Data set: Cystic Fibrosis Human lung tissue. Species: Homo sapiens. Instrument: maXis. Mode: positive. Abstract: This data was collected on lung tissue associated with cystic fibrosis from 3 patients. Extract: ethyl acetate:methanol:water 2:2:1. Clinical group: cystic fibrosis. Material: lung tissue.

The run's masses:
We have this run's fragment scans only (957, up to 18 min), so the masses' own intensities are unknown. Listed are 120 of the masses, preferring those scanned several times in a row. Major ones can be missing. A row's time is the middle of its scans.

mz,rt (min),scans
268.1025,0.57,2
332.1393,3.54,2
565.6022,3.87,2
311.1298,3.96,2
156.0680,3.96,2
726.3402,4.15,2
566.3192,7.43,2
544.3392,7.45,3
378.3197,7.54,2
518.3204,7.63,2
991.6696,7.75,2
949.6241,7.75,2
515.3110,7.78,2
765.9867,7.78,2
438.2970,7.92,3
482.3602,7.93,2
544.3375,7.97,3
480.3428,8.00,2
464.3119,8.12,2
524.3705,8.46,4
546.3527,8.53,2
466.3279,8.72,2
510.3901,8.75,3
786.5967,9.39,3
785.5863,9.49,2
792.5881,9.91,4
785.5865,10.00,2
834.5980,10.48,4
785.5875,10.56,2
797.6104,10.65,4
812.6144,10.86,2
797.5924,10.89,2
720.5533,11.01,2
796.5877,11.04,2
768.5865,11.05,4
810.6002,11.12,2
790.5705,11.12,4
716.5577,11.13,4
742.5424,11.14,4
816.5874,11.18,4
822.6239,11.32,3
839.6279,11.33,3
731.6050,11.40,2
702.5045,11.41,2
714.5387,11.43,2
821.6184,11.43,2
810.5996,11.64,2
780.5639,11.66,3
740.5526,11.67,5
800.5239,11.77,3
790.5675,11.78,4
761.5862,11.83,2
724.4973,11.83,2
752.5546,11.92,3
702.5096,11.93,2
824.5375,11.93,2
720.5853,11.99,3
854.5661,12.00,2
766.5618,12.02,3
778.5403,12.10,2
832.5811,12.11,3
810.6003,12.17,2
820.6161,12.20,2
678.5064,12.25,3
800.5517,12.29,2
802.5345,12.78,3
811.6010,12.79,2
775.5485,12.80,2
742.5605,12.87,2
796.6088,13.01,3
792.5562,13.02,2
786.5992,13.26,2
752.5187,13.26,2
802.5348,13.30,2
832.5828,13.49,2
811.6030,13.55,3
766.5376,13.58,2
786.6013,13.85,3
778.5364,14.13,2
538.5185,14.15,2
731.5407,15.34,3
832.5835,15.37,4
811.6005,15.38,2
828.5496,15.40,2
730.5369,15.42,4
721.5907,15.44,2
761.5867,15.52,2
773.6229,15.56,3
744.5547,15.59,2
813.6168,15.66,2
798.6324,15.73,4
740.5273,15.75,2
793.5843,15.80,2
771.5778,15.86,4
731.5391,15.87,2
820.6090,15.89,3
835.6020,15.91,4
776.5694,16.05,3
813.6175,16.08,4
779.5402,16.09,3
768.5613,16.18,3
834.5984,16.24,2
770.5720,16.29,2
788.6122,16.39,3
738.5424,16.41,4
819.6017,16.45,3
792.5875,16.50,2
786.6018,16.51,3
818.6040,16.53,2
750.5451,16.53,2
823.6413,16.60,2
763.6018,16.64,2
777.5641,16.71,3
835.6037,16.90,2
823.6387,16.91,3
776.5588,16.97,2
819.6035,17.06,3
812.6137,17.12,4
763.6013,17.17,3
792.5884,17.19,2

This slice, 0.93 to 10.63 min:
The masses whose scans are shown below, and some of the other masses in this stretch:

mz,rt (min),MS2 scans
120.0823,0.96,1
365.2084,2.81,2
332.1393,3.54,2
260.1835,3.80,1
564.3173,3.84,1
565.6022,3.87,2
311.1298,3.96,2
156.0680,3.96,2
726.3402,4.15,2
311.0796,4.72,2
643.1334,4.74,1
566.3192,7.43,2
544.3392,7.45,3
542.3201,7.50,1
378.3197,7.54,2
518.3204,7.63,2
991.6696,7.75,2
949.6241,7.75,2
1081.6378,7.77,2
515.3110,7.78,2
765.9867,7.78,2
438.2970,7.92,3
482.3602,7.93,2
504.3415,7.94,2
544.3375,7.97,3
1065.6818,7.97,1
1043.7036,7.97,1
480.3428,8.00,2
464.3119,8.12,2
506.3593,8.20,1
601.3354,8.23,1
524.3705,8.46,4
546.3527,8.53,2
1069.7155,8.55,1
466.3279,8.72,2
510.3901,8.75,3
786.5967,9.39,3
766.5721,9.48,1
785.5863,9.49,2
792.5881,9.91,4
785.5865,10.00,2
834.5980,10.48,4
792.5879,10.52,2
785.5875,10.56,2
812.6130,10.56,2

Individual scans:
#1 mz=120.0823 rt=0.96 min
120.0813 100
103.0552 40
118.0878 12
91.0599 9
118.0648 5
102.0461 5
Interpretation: Precursor loses NH3 to 103.0552.

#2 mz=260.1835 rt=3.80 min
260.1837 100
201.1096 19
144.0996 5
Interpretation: Tentative composition C13H26NO4+. This scan alone may not settle the call.

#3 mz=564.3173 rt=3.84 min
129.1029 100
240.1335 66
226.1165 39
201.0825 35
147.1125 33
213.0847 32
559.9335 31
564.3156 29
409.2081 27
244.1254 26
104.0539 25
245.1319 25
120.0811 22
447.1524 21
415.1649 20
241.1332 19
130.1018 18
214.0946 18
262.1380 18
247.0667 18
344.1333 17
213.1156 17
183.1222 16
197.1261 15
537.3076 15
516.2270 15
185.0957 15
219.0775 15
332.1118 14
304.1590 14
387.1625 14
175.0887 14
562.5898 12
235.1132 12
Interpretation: Precursor loses HCN to 537.3076.

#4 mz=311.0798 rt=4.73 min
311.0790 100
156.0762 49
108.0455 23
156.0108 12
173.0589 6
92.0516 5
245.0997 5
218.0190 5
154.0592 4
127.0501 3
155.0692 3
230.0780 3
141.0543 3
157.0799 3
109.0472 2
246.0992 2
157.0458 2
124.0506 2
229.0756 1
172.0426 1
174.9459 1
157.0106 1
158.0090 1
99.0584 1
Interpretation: [M+H]+ of C12H14N4O4S, probably Sulfadimethoxine, COc1cc(NS(=O)(=O)c2ccc(N)cc2)nc(OC)n1. Likely class: Benzene and substituted derivatives.
Annotated peaks:
92.0516 C3H10NS+
127.0501 C5H7N2O2+
141.0543 C7H9O3+
154.0592 C6H8N3O2+ (*Nc1cc(OC)nc(OC)n1)
155.0692 C8H11O3+
156.0108 C6H6NO2S+ (*S(=O)(=O)c1ccc(N)cc1)
156.0762 C6H10N3O2+ (*Nc1cc(OC)nc(OC)n1)
311.0790 C12H15N4O4S+ (precursor)
Structure candidates for C12H14N4O4S [M+H]+, most likely first:
Sulfadimethoxine, COc1cc(NS(=O)(=O)c2ccc(N)cc2)nc(OC)n1 (0.78)
sulphamoprine, COc1cc(OC)nc(NS(=O)(=O)c2ccc(N)cc2)n1 (0.09)
Sulfadoxine, COc1ncnc(NS(=O)(=O)c2ccc(N)cc2)c1OC (0.05)
not listed (0.08)

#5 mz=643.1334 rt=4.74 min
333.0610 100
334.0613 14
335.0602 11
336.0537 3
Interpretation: Elutes with scan 4, and together they fit one molecule, C12H14N4O4S, as [M+H]+ there and [2M+Na]+ here. So this ion is probably C24H28N8NaO8S2+.

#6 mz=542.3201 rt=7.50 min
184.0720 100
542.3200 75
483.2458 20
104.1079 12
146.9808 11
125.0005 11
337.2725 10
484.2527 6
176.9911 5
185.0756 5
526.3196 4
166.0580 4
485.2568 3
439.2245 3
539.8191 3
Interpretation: Tentative composition C26H50NNaO7P+. Likely class: Glycerophospholipids.
Annotated peaks:
104.1079 C5H14NO+
176.9911 C3H7NaO5P+
483.2458 C23H41NaO7P+ (C3H9N lost)
542.3200 C26H50NNaO7P+ (precursor)

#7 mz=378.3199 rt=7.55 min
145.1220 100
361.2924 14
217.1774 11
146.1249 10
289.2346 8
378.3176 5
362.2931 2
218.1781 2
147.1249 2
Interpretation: [M+NH4]+ of C20H40O5; best candidate, uncertain: 1,6,11,16,21-pentaoxacyclopentacosane, C1CCOCCCCOCCCCOCCCCOCCCCOC1.
Annotated peaks:
145.1220 C8H17O2+
217.1774 C12H25O3+
289.2346 C16H33O4+ (C4H11NO lost)
361.2924 C20H41O5+ (NH3 lost)
378.3176 C20H44NO5+ (precursor)
Structure candidates, most likely first:
1,6,11,16,21-pentaoxacyclopentacosane, C1CCOCCCCOCCCCOCCCCOCCCCOC1 as [M+NH4]+ (0.55)
4-[4-[4-[4-(4-aminobutoxy)butoxy]butoxy]butoxy]butan-1-ol, NCCCCOCCCCOCCCCOCCCCOCCCCO as [M+H]+ (0.04)
not listed (0.41)

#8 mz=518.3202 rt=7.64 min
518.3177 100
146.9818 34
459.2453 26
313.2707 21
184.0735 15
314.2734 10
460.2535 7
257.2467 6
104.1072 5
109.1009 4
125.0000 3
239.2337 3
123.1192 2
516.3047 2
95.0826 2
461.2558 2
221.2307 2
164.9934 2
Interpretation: Tentatively the lipid LPC 16:0 (C24H50NO7P, [M+Na]+).
Annotated peaks:
104.1072 C5H14NO+
109.1009 C8H13+
257.2467 C16H33O2+
313.2707 C19H37O3+
459.2453 C21H41NaO7P+ (C3H9N lost)
518.3177 C24H50NNaO7P+ (precursor)

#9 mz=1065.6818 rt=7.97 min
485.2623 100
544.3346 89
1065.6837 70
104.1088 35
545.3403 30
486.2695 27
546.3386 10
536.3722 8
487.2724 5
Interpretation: Ion formula C52H104N2NaO14P2+; adduct and structure open.

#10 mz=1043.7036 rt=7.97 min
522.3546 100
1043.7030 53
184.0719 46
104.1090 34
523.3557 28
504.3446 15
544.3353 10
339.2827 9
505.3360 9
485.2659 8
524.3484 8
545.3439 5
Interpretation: Ion formula C52H105N2O14P2+; adduct and structure open. Much of the strong signal is not assigned to this ion.

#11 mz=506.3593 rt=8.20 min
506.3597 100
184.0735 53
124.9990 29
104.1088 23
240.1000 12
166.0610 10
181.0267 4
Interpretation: Tentatively the lipid LPC O-18:2 (C26H52NO6P, [M+H]+).
Annotated peaks:
166.0610 C5H13NO3P+
506.3597 C26H53NO6P+ (precursor)

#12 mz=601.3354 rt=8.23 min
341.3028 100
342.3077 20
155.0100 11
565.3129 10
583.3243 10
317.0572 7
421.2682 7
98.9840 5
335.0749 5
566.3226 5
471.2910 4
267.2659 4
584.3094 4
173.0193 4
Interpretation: Likely the lipid LPI 18:0 (C27H53O12P, [M+H]+).
Annotated peaks:
98.9840 H4O4P+
155.0100 C3H8O5P+
335.0749 C9H20O11P+
341.3028 C21H41O3+
421.2682 C21H42O6P+
471.2910 C25H43O8+
565.3129 C27H50O10P+ (2 H2O lost)
583.3243 C27H52O11P+ (H2O lost)

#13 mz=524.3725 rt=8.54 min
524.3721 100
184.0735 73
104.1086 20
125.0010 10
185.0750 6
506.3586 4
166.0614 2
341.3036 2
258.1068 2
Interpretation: C26H54NO7P, seen as [M+H]+: LPC 18:0. The spectrum gives chain length, not branching or attachment site.
Annotated peaks:
166.0614 C5H13NO3P+
341.3036 C21H41O3+
506.3586 C26H53NO6P+ (H2O lost)
524.3721 C26H55NO7P+ (precursor)

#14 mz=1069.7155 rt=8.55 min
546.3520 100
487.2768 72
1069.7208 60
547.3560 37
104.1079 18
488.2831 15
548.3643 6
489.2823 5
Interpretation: Comes out with scan 13, and the two masses fit one molecule, C26H54NO7P, as [M+H]+ there and [2M+Na]+ here. So this ion is probably C52H108N2NaO14P2+.

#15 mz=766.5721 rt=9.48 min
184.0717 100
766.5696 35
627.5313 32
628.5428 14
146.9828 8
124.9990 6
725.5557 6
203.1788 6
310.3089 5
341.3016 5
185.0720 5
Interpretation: Tentative composition C44H81NO7P+. Likely class: Glycerophospholipids.
Annotated peaks:
203.1788 C15H23+
310.3089 C20H40NO+
341.3016 C21H41O3+
627.5313 C41H71O4+
628.5428 C37H75NO4P+
766.5696 C44H81NO7P+ (precursor)

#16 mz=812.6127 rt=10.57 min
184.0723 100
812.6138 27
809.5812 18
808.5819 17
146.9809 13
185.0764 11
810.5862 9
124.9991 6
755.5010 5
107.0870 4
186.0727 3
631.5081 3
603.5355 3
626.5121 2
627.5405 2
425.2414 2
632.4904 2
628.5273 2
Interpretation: Tentatively the lipid PC 38:4 (C46H84NO8P, [M+H]+). What was isolated is the M+2 isotope of that ion.

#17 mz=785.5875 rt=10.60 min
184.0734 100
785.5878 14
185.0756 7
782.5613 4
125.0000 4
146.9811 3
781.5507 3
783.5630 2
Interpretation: Likely the lipid PC 36:3 (C44H82NO8P, [M+H]+). What was isolated is the M+1 isotope of that ion.

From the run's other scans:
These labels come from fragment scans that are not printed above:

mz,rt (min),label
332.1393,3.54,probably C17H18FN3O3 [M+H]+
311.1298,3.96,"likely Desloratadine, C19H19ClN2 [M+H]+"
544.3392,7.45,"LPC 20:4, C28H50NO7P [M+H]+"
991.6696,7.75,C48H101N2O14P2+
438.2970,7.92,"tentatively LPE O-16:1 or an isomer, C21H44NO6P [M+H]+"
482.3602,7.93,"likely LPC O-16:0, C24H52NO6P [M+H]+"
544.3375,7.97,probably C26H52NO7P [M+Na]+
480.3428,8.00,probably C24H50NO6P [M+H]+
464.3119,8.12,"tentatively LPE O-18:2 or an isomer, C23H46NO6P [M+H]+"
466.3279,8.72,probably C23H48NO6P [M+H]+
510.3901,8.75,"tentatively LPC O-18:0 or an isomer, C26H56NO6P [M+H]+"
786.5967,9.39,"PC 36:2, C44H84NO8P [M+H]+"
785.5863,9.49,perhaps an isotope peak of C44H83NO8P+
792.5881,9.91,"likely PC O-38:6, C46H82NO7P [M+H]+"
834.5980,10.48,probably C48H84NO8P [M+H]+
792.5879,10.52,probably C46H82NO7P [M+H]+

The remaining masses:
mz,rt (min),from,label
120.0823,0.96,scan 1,unknown
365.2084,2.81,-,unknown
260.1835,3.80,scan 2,tentatively C13H26NO4+
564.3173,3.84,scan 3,unknown
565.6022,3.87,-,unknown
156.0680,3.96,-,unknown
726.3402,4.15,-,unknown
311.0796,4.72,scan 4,"likely Sulfadimethoxine, C12H14N4O4S [M+H]+, often an added standard"
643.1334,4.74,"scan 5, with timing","probably [2M+Na]+ of the molecule that gives 311.0796 (likely Sulfadimethoxine), often an added standard"
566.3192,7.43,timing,probably [M+Na]+ of the molecule that gives 544.3392 (LPC 20:4)
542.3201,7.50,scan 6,tentatively C26H50NNaO7P+
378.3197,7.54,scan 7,"tentatively 1,6,11,16,21-pentaoxacyclopentacosane, C20H40O5 [M+NH4]+, usually a lab contaminant"
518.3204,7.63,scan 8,"tentatively LPC 16:0, C24H50NO7P [M+Na]+"
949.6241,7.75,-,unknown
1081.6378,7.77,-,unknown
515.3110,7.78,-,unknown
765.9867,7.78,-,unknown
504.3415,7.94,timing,probably [M+Na]+ of the molecule that gives 482.3602 (likely LPC O-16:0)
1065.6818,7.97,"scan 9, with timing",probably [2M+Na]+ of the molecule that gives 544.3375 (C26H52NO7P)
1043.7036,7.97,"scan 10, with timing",probably [2M+H]+ of the molecule that gives 544.3375 (C26H52NO7P)
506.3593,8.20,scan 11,"tentatively LPC O-18:2, C26H52NO6P [M+H]+"
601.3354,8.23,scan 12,"likely LPI 18:0, C27H53O12P [M+H]+"
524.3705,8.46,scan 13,"putatively LPC 18:0, C26H54NO7P [M+H]+"
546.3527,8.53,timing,probably [M+Na]+ of the molecule that gives 524.3705 (putatively LPC 18:0)
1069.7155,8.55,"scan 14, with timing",probably [2M+Na]+ of the molecule that gives 524.3705 (putatively LPC 18:0)
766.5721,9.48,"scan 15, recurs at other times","tentatively C44H81NO7P+ (perhaps background, or a peak's tail)"
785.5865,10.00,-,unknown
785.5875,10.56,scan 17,perhaps an isotope peak of C44H83NO8P+
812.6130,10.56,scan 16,perhaps an isotope peak of C46H85NO8P+

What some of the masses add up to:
- At 4.72 min, 2 masses probably come from one molecule, likely Sulfadimethoxine (C12H14N4O4S), often an added standard: 311.0796 [M+H]+ and 643.1334 [2M+Na]+.
- At 7.45 min, 2 masses probably come from one molecule, LPC 20:4 (C28H50NO7P): 544.3392 [M+H]+ and 566.3192 [M+Na]+.
- At 7.93 min, 2 masses probably come from one molecule, likely LPC O-16:0 (C24H52NO6P): 482.3602 [M+H]+ and 504.3415 [M+Na]+.
- At 7.97 min, 3 masses probably come from one molecule, C26H52NO7P: 544.3375 [M+Na]+, 1043.7036 [2M+H]+ and 1065.6818 [2M+Na]+.
- At 8.46 min, 3 masses probably come from one molecule, putatively LPC 18:0 (C26H54NO7P): 524.3705 [M+H]+, 546.3527 [M+Na]+ and 1069.7155 [2M+Na]+.